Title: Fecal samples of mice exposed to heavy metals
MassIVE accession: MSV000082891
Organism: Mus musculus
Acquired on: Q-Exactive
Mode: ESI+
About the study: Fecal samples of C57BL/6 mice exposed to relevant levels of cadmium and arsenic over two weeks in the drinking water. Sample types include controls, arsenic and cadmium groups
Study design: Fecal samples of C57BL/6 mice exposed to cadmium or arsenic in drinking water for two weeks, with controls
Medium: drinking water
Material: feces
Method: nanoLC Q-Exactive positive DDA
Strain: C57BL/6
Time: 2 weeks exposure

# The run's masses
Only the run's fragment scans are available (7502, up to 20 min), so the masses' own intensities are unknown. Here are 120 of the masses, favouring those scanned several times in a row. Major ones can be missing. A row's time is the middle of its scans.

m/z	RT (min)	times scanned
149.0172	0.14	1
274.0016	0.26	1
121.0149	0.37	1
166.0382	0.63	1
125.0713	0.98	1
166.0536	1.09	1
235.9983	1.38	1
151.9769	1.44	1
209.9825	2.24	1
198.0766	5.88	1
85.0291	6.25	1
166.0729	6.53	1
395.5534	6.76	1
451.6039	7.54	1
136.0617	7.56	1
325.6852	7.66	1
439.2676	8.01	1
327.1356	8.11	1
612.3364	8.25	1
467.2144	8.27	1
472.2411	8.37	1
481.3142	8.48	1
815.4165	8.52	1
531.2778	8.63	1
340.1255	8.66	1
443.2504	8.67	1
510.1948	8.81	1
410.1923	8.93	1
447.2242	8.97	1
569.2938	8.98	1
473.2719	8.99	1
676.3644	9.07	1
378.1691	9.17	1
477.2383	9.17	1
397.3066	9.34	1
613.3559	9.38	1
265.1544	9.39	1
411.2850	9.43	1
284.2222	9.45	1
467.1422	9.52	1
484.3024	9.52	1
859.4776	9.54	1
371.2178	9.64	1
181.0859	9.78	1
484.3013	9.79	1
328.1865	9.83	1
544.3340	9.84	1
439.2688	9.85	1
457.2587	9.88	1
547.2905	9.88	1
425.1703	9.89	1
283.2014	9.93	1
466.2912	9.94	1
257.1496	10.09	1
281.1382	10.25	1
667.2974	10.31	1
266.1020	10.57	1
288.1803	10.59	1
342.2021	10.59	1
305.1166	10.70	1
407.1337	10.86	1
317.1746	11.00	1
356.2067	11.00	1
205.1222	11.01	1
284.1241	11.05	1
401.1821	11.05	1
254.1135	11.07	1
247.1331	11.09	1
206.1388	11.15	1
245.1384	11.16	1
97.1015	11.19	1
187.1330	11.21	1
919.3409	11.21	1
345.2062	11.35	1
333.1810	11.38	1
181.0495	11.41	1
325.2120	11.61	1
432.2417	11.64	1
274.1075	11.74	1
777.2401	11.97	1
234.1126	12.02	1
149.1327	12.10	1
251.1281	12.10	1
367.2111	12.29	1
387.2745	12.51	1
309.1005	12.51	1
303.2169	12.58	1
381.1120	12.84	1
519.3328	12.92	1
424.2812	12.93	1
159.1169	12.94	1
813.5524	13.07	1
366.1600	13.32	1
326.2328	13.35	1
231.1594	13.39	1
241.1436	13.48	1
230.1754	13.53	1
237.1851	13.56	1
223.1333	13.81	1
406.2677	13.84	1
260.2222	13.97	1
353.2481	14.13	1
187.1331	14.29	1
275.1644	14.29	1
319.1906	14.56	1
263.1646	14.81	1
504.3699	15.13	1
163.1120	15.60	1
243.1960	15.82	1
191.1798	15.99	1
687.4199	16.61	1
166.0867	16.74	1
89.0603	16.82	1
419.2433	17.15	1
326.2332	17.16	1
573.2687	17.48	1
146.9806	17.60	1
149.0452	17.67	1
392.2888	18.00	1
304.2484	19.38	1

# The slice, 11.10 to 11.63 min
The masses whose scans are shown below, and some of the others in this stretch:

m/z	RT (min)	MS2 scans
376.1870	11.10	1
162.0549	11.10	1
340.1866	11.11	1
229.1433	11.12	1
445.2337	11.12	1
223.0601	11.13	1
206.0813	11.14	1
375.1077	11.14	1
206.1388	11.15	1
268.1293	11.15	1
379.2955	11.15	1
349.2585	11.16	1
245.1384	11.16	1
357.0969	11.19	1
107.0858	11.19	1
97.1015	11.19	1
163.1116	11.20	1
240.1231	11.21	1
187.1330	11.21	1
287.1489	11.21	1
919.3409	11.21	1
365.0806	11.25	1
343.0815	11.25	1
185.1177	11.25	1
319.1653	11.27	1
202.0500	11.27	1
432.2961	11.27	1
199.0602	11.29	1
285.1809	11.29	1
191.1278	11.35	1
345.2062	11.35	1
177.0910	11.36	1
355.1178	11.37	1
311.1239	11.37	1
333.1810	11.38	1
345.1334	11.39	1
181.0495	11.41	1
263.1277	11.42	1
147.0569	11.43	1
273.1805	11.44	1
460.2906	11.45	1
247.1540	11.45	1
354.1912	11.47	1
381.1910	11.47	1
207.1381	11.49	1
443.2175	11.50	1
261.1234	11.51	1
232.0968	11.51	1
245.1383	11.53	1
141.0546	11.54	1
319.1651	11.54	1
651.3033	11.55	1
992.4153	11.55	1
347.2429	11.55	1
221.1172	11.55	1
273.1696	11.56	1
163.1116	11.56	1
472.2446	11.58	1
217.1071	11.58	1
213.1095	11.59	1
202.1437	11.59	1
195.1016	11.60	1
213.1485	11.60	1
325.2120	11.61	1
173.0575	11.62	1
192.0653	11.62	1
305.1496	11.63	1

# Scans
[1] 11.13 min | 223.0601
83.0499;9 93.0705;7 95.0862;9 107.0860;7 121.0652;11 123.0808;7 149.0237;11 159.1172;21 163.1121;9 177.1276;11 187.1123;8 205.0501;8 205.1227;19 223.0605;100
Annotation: Ion formula probably C11H11O5+.

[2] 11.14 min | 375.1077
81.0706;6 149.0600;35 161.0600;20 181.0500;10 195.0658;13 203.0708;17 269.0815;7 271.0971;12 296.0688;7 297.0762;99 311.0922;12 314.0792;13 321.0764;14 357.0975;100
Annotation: Ion C19H19O8+, likely [M+H]+ of C19H18O8; structure open. Estimated probability 0.92.
Peaks:
357.0975: C19H17O7+ (H2O lost)
321.0764: C19H13O5+ (3 H2O lost)
314.0792: C17H14O6+•
311.0922: C18H15O5+ (CH2O2 + H2O lost)
297.0762: C17H13O5+ (C2H6O3 lost)
271.0971: C16H15O4+
269.0815: C16H13O4+
203.0708: C12H11O3+
195.0658: C10H11O4+
181.0500: C9H9O4+
161.0600: C10H9O2+
149.0600: C9H9O2+
81.0706: C6H9+

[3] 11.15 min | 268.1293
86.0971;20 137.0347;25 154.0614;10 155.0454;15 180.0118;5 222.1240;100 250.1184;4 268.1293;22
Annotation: Ion C12H18N3O4+, likely [M+H]+ of C12H17N3O4; structure open. Estimated probability 0.98. Likely class: Carboxylic acids and derivatives.
Peaks:
268.1293: C12H18N3O4+ (precursor)
250.1184: C12H16N3O3+ (H2O lost)
222.1240: C11H16N3O2+ (CH2O2 lost)
155.0454: C6H7N2O3+
154.0614: C6H8N3O2+
137.0347: C6H5N2O2+
86.0971: C5H12N+

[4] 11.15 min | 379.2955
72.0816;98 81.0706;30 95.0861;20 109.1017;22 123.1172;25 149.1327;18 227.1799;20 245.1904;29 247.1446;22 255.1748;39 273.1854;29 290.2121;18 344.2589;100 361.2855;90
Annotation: Ion C22H39N2O3+, likely [M+H]+ of C22H38N2O3; structure open. Estimated probability 0.86.
Peaks:
361.2855: C22H37N2O2+ (H2O lost)
344.2589: C22H34NO2+ (H2O + NH3 lost)
290.2121: C18H28NO2+ (C4H11NO lost)
245.1904: C17H25O+
149.1327: C11H17+
123.1172: C9H15+
109.1017: C8H13+
95.0861: C7H11+
81.0706: C6H9+
72.0816: C4H10N+

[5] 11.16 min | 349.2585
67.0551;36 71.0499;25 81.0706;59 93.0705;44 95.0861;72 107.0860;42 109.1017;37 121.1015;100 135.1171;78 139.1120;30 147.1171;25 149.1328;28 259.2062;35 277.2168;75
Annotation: Ion C18H37O6+, likely [M+H]+ of C18H36O6; structure open. Estimated probability 0.97. Likely class: Fatty Acyls.
Possible structures for C18H36O6 [M+H]+ (probability):
19% 9,10,12,13-Tetrahydroxyoctadecanoic acid, CCCCCC(O)C(O)CC(O)C(O)CCCCCCCC(=O)O
5% O=C(O)CCCCCCCC(O)CCC(O)C(O)CCCCCO (in silico)
76% something else
Peaks:
277.2168: C18H29O2+
259.2062: C18H27O+
149.1328: C11H17+
147.1171: C11H15+
139.1120: C9H15O+
135.1171: C10H15+
121.1015: C9H13+
109.1017: C8H13+
107.0860: C8H11+
95.0861: C7H11+
93.0705: C7H9+
81.0706: C6H9+
71.0499: C4H7O+
67.0551: C5H7+

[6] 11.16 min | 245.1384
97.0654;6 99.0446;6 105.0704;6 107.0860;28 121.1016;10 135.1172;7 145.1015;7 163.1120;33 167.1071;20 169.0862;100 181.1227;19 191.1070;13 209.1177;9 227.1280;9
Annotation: Ion C12H21O5+, likely [M+H]+ of C12H20O5; structure open. Estimated probability 0.93.
Peaks:
227.1280: C12H19O4+ (H2O lost)
209.1177: C12H17O3+ (2 H2O lost)
191.1070: C12H15O2+ (3 H2O lost)
181.1227: C11H17O2+ (CH2O2 + H2O lost)
169.0862: C9H13O3+ (C3H8O2 lost)
167.1071: C10H15O2+ (C2H6O3 lost)
163.1120: C11H15O+
145.1015: C11H13+
135.1172: C10H15+
121.1016: C9H13+
107.0860: C8H11+
105.0704: C8H9+
99.0446: C5H7O2+
97.0654: C6H9O+

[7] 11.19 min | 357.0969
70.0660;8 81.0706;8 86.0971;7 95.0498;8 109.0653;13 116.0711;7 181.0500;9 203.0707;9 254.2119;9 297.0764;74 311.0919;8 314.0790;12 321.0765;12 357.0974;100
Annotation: Comes out with scan 2, and the two masses fit one molecule, C19H18O8, as [M+H]+ there and [M+H-H2O]+ here. From this scan alone: Losses from the precursor: 2 H2O to 321.0765, CH2O2 to 311.0919, C2H4O2 to 297.0764. By mass alone: 116.0711 C5H10NO2+, 109.0653 C7H9O+, 95.0498 C6H7O+, 86.0971 C5H12N+, 81.0706 C6H9+, 70.0660 C4H8N+. Formula candidates: C14H18ClN4O5+ 0.14.

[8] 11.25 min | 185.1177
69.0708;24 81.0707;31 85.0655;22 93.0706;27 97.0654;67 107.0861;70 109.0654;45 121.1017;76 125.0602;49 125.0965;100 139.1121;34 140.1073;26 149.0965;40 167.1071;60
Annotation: Ion C10H17O3+, likely [M+H]+ of C10H16O3; structure open. Estimated probability 0.72.
Peaks:
167.1071: C10H15O2+ (H2O lost)
149.0965: C10H13O+ (2 H2O lost)
139.1121: C9H15O+ (CH2O2 lost)
125.0965: C8H13O+ (C2H4O2 lost)
125.0602: C7H9O2+ (C3H8O lost)
121.1017: C9H13+ (CH2O2 + H2O lost)
109.0654: C7H9O+ (C3H8O2 lost)
107.0861: C8H11+ (C2H6O3 lost)
97.0654: C6H9O+ (C4H8O2 lost)
93.0706: C7H9+ (C3H8O3 lost)
85.0655: C5H9O+
81.0707: C6H9+
69.0708: C5H9+

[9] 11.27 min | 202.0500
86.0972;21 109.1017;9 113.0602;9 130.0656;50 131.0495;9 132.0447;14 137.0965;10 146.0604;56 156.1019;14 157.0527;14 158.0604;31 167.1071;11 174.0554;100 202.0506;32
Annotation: Ion C11H8NO3+, likely [M+H]+ of C11H7NO3; structure open. Estimated probability 0.82.
Peaks:
202.0506: C11H8NO3+ (precursor)
174.0554: C10H8NO2+ (CO lost)
158.0604: C10H8NO+ (CO2 lost)
157.0527: C10H7NO+•
146.0604: C9H8NO+ (C2O2 lost)
132.0447: C8H6NO+ (C3H2O2 lost)
131.0495: C9H7O+ (C2HNO2 lost)
130.0656: C9H8N+ (C2O3 lost)

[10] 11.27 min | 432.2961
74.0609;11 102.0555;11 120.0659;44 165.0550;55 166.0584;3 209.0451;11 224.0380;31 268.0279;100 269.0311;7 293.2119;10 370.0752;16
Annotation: Ion formula probably C22H42NO7+. This scan alone may not settle the call. Some main peaks are unassigned, so the spectrum may be mixed.

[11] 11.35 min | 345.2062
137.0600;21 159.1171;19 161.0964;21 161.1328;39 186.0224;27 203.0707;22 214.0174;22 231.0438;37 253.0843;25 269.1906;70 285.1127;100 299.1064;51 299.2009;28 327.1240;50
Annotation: Losses from the precursor: CH2O2 to 299.2009. By mass alone: 161.1328 C12H17+, 159.1171 C12H15+.

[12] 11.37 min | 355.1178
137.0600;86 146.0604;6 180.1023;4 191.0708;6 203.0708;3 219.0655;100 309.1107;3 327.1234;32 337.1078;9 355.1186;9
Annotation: Ion formula C20H19O6+; adduct and structure open. Estimated probability 0.99.
Peaks:
355.1186: C20H19O6+ (precursor)
337.1078: C20H17O5+ (H2O lost)
327.1234: C19H19O5+ (CO lost)
219.0655: C12H11O4+
191.0708: C11H11O3+
137.0600: C8H9O2+

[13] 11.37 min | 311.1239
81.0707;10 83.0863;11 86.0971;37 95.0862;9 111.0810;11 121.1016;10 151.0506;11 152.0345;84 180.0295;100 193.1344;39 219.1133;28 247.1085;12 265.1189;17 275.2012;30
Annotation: Ion C14H19N2O6+, likely [M+H]+ of C14H18N2O6; structure open. Estimated probability 0.96. Likely class: Carboxylic acids and derivatives.
Peaks:
265.1189: C13H17N2O4+ (CH2O2 lost)
247.1085: C13H15N2O3+ (CH2O2 + H2O lost)
219.1133: C12H15N2O2+ (C2H4O4 lost)
193.1344: C11H17N2O+
180.0295: C8H6NO4+
152.0345: C7H6NO3+
151.0506: C7H7N2O2+
121.1016: C9H13+
111.0810: C7H11O+
95.0862: C7H11+
86.0971: C5H12N+
83.0863: C6H11+
81.0707: C6H9+

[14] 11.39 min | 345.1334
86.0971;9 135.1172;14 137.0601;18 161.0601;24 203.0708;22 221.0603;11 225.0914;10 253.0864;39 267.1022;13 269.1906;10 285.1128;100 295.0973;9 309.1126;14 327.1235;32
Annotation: Ion C19H21O6+, likely [M+H]+ of C19H20O6; structure open. Estimated probability 0.74.
Peaks:
327.1235: C19H19O5+ (H2O lost)
309.1126: C19H17O4+ (2 H2O lost)
295.0973: C18H15O4+
285.1128: C17H17O4+ (C2H4O2 lost)
267.1022: C17H15O3+ (C2H6O3 lost)
253.0864: C16H13O3+ (C3H8O3 lost)
225.0914: C15H13O2+
203.0708: C12H11O3+
161.0601: C10H9O2+
137.0601: C8H9O2+
135.1172: C10H15+

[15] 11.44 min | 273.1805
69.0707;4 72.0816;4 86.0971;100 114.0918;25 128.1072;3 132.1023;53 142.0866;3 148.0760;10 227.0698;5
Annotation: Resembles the [M+H]+ spectrum of a known compound (CCCCC(=O)NC(CC(C)C)C(=O)O, m/z 216.1594); the precursor differs by +C2H3NO. Likely C13H24N2O4, observed as [M+H]+. Treat the relationship as a lead only.
Peaks:
148.0760: C9H10NO+
142.0866: C7H12NO2+
132.1023: C6H14NO2+
114.0918: C6H12NO+
86.0971: C5H12N+
69.0707: C5H9+

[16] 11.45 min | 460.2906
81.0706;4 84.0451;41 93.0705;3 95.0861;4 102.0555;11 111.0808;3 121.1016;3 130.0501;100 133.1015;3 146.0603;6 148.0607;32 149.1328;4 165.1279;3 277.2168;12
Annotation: Ion C23H42NO8+, likely [M+H]+ of C23H41NO8; structure open. Estimated probability 0.94. Likely class: Carboxylic acids and derivatives.
Peaks:
277.2168: C18H29O2+
148.0607: C5H10NO4+
146.0603: C9H8NO+
130.0501: C5H8NO3+
102.0555: C4H8NO2+
84.0451: C4H6NO+
81.0706: C6H9+

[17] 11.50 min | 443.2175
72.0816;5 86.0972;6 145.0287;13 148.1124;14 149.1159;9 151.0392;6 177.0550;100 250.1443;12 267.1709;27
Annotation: Ion formula C24H31N2O6+; adduct and structure open. Estimated probability 0.98. Likely class: Cinnamic acids and derivatives.
Peaks:
267.1709: C14H23N2O3+
250.1443: C14H20NO3+
177.0550: C10H9O3+
151.0392: C8H7O3+
148.1124: C10H14N+
145.0287: C9H5O2+
86.0972: C5H12N+
72.0816: C4H10N+

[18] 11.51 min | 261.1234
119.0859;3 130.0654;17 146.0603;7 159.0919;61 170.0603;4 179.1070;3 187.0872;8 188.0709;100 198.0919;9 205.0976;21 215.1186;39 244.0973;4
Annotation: Ion C14H17N2O3+, likely [M+H]+ of C14H16N2O3; structure open. Estimated probability 0.99. Likely class: Carboxylic acids and derivatives.
Peaks:
215.1186: C13H15N2O+ (CH2O2 lost)
205.0976: C11H13N2O2+ (C3H4O lost)
198.0919: C13H12NO+ (CH5NO2 lost)
188.0709: C11H10NO2+ (C3H7NO lost)
187.0872: C11H11N2O+ (C3H6O2 lost)
159.0919: C10H11N2+
146.0603: C9H8NO+
130.0654: C9H8N+

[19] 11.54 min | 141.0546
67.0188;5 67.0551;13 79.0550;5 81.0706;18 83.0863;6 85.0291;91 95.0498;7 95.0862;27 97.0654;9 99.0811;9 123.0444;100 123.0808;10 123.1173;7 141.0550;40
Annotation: Ion formula C7H9O3+; adduct and structure open. Estimated probability 1.00.
Peaks:
141.0550: C7H9O3+ (precursor)
123.0444: C7H7O2+ (H2O lost)
97.0654: C6H9O+ (CO2 lost)
95.0498: C6H7O+ (CH2O2 lost)
85.0291: C4H5O2+ (C3H4O lost)
79.0550: C6H7+ (CH2O3 lost)
67.0551: C5H7+ (C2H2O3 lost)
67.0188: C4H3O+ (C3H6O2 lost)

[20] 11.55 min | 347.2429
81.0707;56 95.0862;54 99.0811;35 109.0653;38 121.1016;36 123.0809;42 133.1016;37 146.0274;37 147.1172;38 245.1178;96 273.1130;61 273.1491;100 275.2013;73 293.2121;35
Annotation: Ion C18H35O6+, likely [M+H]+ of C18H34O6; structure open. This scan alone may not settle the call. Estimated probability 0.88.
Peaks:
293.2121: C18H29O3+ (3 H2O lost)
275.2013: C18H27O2+
147.1172: C11H15+
133.1016: C10H13+
123.0809: C8H11O+
121.1016: C9H13+
109.0653: C7H9O+
99.0811: C6H11O+
95.0862: C7H11+
81.0707: C6H9+

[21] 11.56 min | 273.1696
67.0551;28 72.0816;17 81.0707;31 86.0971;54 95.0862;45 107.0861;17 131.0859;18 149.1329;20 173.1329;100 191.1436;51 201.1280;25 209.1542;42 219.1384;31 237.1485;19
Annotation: Losses from the precursor: 2 H2O to 237.1485, 3 H2O to 219.1384, CH2O2 + H2O to 209.1542. By mass alone: 173.1329 C13H17+, 149.1329 C11H17+, 107.0861 C8H11+, 95.0862 C7H11+, 86.0971 C5H12N+, 81.0707 C6H9+, 72.0816 C4H10N+, 67.0551 C5H7+. Often a marker: 86.0971 (leucine or isoleucine immonium); isomers are possible.

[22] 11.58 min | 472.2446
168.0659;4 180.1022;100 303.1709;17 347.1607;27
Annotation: Formula candidates: C25H34N3O6+ 0.33.

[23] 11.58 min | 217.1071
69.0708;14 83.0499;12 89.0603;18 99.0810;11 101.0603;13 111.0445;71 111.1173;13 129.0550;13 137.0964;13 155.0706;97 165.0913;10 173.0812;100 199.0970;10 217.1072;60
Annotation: Ion C10H17O5+, likely [M+H]+ of C10H16O5; structure open. Estimated probability 0.71.
Peaks:
217.1072: C10H17O5+ (precursor)
199.0970: C10H15O4+ (H2O lost)
173.0812: C8H13O4+ (C2H4O lost)
155.0706: C8H11O3+ (C2H6O2 lost)
137.0964: C9H13O+ (CH4O4 lost)
129.0550: C6H9O3+ (C4H8O2 lost)
111.1173: C8H15+
111.0445: C6H7O2+
101.0603: C5H9O2+
99.0810: C6H11O+
89.0603: C4H9O2+
83.0499: C5H7O+
69.0708: C5H9+

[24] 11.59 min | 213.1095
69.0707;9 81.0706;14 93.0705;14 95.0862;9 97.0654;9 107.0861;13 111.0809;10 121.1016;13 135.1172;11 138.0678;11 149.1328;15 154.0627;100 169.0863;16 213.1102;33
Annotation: By mass alone: 69.0707 C5H9+.

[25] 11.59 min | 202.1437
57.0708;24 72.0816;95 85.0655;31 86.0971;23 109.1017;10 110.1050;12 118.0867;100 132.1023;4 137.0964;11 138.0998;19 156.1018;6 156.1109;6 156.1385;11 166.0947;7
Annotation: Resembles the [M+H]+ spectrum of a known compound (CCCCCCCCC(=O)NC(CCC)C(=O)O, m/z 258.2064); the precursor differs by -C4H8. Formula C10H19NO3, [M+H]+. Treat the relationship as a lead only.
Peaks:
156.1385: C9H18NO+ (CH2O2 lost)
132.1023: C6H14NO2+ (C4H6O lost)
118.0867: C5H12NO2+ (C5H8O lost)
109.1017: C8H13+ (C2H7NO3 lost)
86.0971: C5H12N+
85.0655: C5H9O+
72.0816: C4H10N+
57.0708: C4H9+

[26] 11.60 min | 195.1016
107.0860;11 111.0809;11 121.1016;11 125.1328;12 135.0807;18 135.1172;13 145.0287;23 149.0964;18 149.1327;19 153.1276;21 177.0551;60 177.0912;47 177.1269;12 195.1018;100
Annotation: Ion formula C11H15O3+; adduct and structure open. Estimated probability 0.98.
Peaks:
195.1018: C11H15O3+ (precursor)
177.0912: C11H13O2+ (H2O lost)
149.0964: C10H13O+ (CH2O2 lost)
135.0807: C9H11O+ (C2H4O2 lost)
121.1016: C9H13+ (C2H2O3 lost)
111.0809: C7H11O+ (C4H4O2 lost)
107.0860: C8H11+ (C3H4O3 lost)

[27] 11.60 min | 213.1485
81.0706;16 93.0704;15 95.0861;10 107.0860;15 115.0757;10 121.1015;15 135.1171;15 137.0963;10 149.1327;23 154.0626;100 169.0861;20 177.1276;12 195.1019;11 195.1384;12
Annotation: Ion formula C12H21O3+; adduct and structure open. Estimated probability 1.00.
Peaks:
195.1384: C12H19O2+ (H2O lost)
177.1276: C12H17O+ (2 H2O lost)
169.0861: C9H13O3+ (C3H8 lost)
149.1327: C11H17+ (CH2O2 + H2O lost)
137.0963: C9H13O+ (C3H8O2 lost)
135.1171: C10H15+ (C2H6O3 lost)
121.1015: C9H13+ (C3H8O3 lost)
115.0757: C6H11O2+ (C6H10O lost)
107.0860: C8H11+
95.0861: C7H11+
93.0704: C7H9+
81.0706: C6H9+

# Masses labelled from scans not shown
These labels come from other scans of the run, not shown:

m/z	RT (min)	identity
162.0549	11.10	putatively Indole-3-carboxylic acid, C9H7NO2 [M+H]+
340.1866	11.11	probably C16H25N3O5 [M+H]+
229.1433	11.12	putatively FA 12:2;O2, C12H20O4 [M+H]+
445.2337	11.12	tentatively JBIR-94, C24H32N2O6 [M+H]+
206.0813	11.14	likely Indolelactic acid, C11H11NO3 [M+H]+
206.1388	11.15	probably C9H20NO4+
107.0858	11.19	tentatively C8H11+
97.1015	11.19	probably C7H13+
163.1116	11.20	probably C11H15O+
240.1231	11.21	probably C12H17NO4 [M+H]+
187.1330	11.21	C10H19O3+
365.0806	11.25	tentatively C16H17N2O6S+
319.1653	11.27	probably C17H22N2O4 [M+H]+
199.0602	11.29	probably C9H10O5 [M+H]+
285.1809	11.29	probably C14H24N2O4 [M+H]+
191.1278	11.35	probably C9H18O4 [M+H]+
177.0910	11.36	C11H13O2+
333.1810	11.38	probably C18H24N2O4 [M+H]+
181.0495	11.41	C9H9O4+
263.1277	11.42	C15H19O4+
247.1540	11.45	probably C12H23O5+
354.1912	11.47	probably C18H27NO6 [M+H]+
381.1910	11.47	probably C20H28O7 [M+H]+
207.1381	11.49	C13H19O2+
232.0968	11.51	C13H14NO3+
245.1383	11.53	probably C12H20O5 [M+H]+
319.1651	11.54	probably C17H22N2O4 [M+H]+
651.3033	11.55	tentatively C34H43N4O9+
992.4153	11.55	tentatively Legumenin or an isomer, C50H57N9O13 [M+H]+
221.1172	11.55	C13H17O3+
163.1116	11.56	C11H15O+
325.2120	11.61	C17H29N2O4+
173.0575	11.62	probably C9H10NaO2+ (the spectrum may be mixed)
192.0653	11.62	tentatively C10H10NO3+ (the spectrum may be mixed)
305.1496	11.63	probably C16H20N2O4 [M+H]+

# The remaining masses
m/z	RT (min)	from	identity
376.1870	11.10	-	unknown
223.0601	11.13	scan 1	tentatively C11H11O5+
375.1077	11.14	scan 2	probably C19H18O8 [M+H]+
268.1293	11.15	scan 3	probably C12H17N3O4 [M+H]+
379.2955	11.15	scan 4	probably C22H38N2O3 [M+H]+
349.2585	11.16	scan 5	probably C18H36O6 [M+H]+
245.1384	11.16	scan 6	probably C12H20O5 [M+H]+
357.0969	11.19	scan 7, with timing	probably [M+H-H2O]+ of the molecule that gives 375.1077 (C19H18O8)
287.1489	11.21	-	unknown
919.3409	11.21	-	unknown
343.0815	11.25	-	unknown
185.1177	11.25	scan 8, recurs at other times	probably C10H16O3 [M+H]+ (perhaps background, or a peak's tail)
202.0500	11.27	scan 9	probably C11H7NO3 [M+H]+
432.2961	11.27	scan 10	tentatively C22H42NO7+ (the spectrum may be mixed)
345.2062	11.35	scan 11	unknown
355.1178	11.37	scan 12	C20H19O6+
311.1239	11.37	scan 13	probably C14H18N2O6 [M+H]+
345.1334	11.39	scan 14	probably C19H20O6 [M+H]+
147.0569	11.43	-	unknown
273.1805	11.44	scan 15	probably C13H24N2O4 [M+H]+
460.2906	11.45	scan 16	probably C23H41NO8 [M+H]+
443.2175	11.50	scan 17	C24H31N2O6+
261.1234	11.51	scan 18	probably C14H16N2O3 [M+H]+
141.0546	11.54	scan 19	C7H9O3+
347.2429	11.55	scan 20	probably C18H34O6 [M+H]+
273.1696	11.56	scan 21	unknown
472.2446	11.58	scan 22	unknown
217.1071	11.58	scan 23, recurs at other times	probably C10H16O5 [M+H]+ (perhaps background, or a peak's tail)
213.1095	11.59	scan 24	unknown
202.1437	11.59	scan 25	probably C10H19NO3 [M+H]+
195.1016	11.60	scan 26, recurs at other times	C11H15O3+ (perhaps background, or a peak's tail)
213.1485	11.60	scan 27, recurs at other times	C12H21O3+ (perhaps background, or a peak's tail)

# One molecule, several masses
- At 11.14 min, 2 masses probably come from one molecule, C19H18O8: 375.1077 [M+H]+ and 357.0969 [M+H-H2O]+.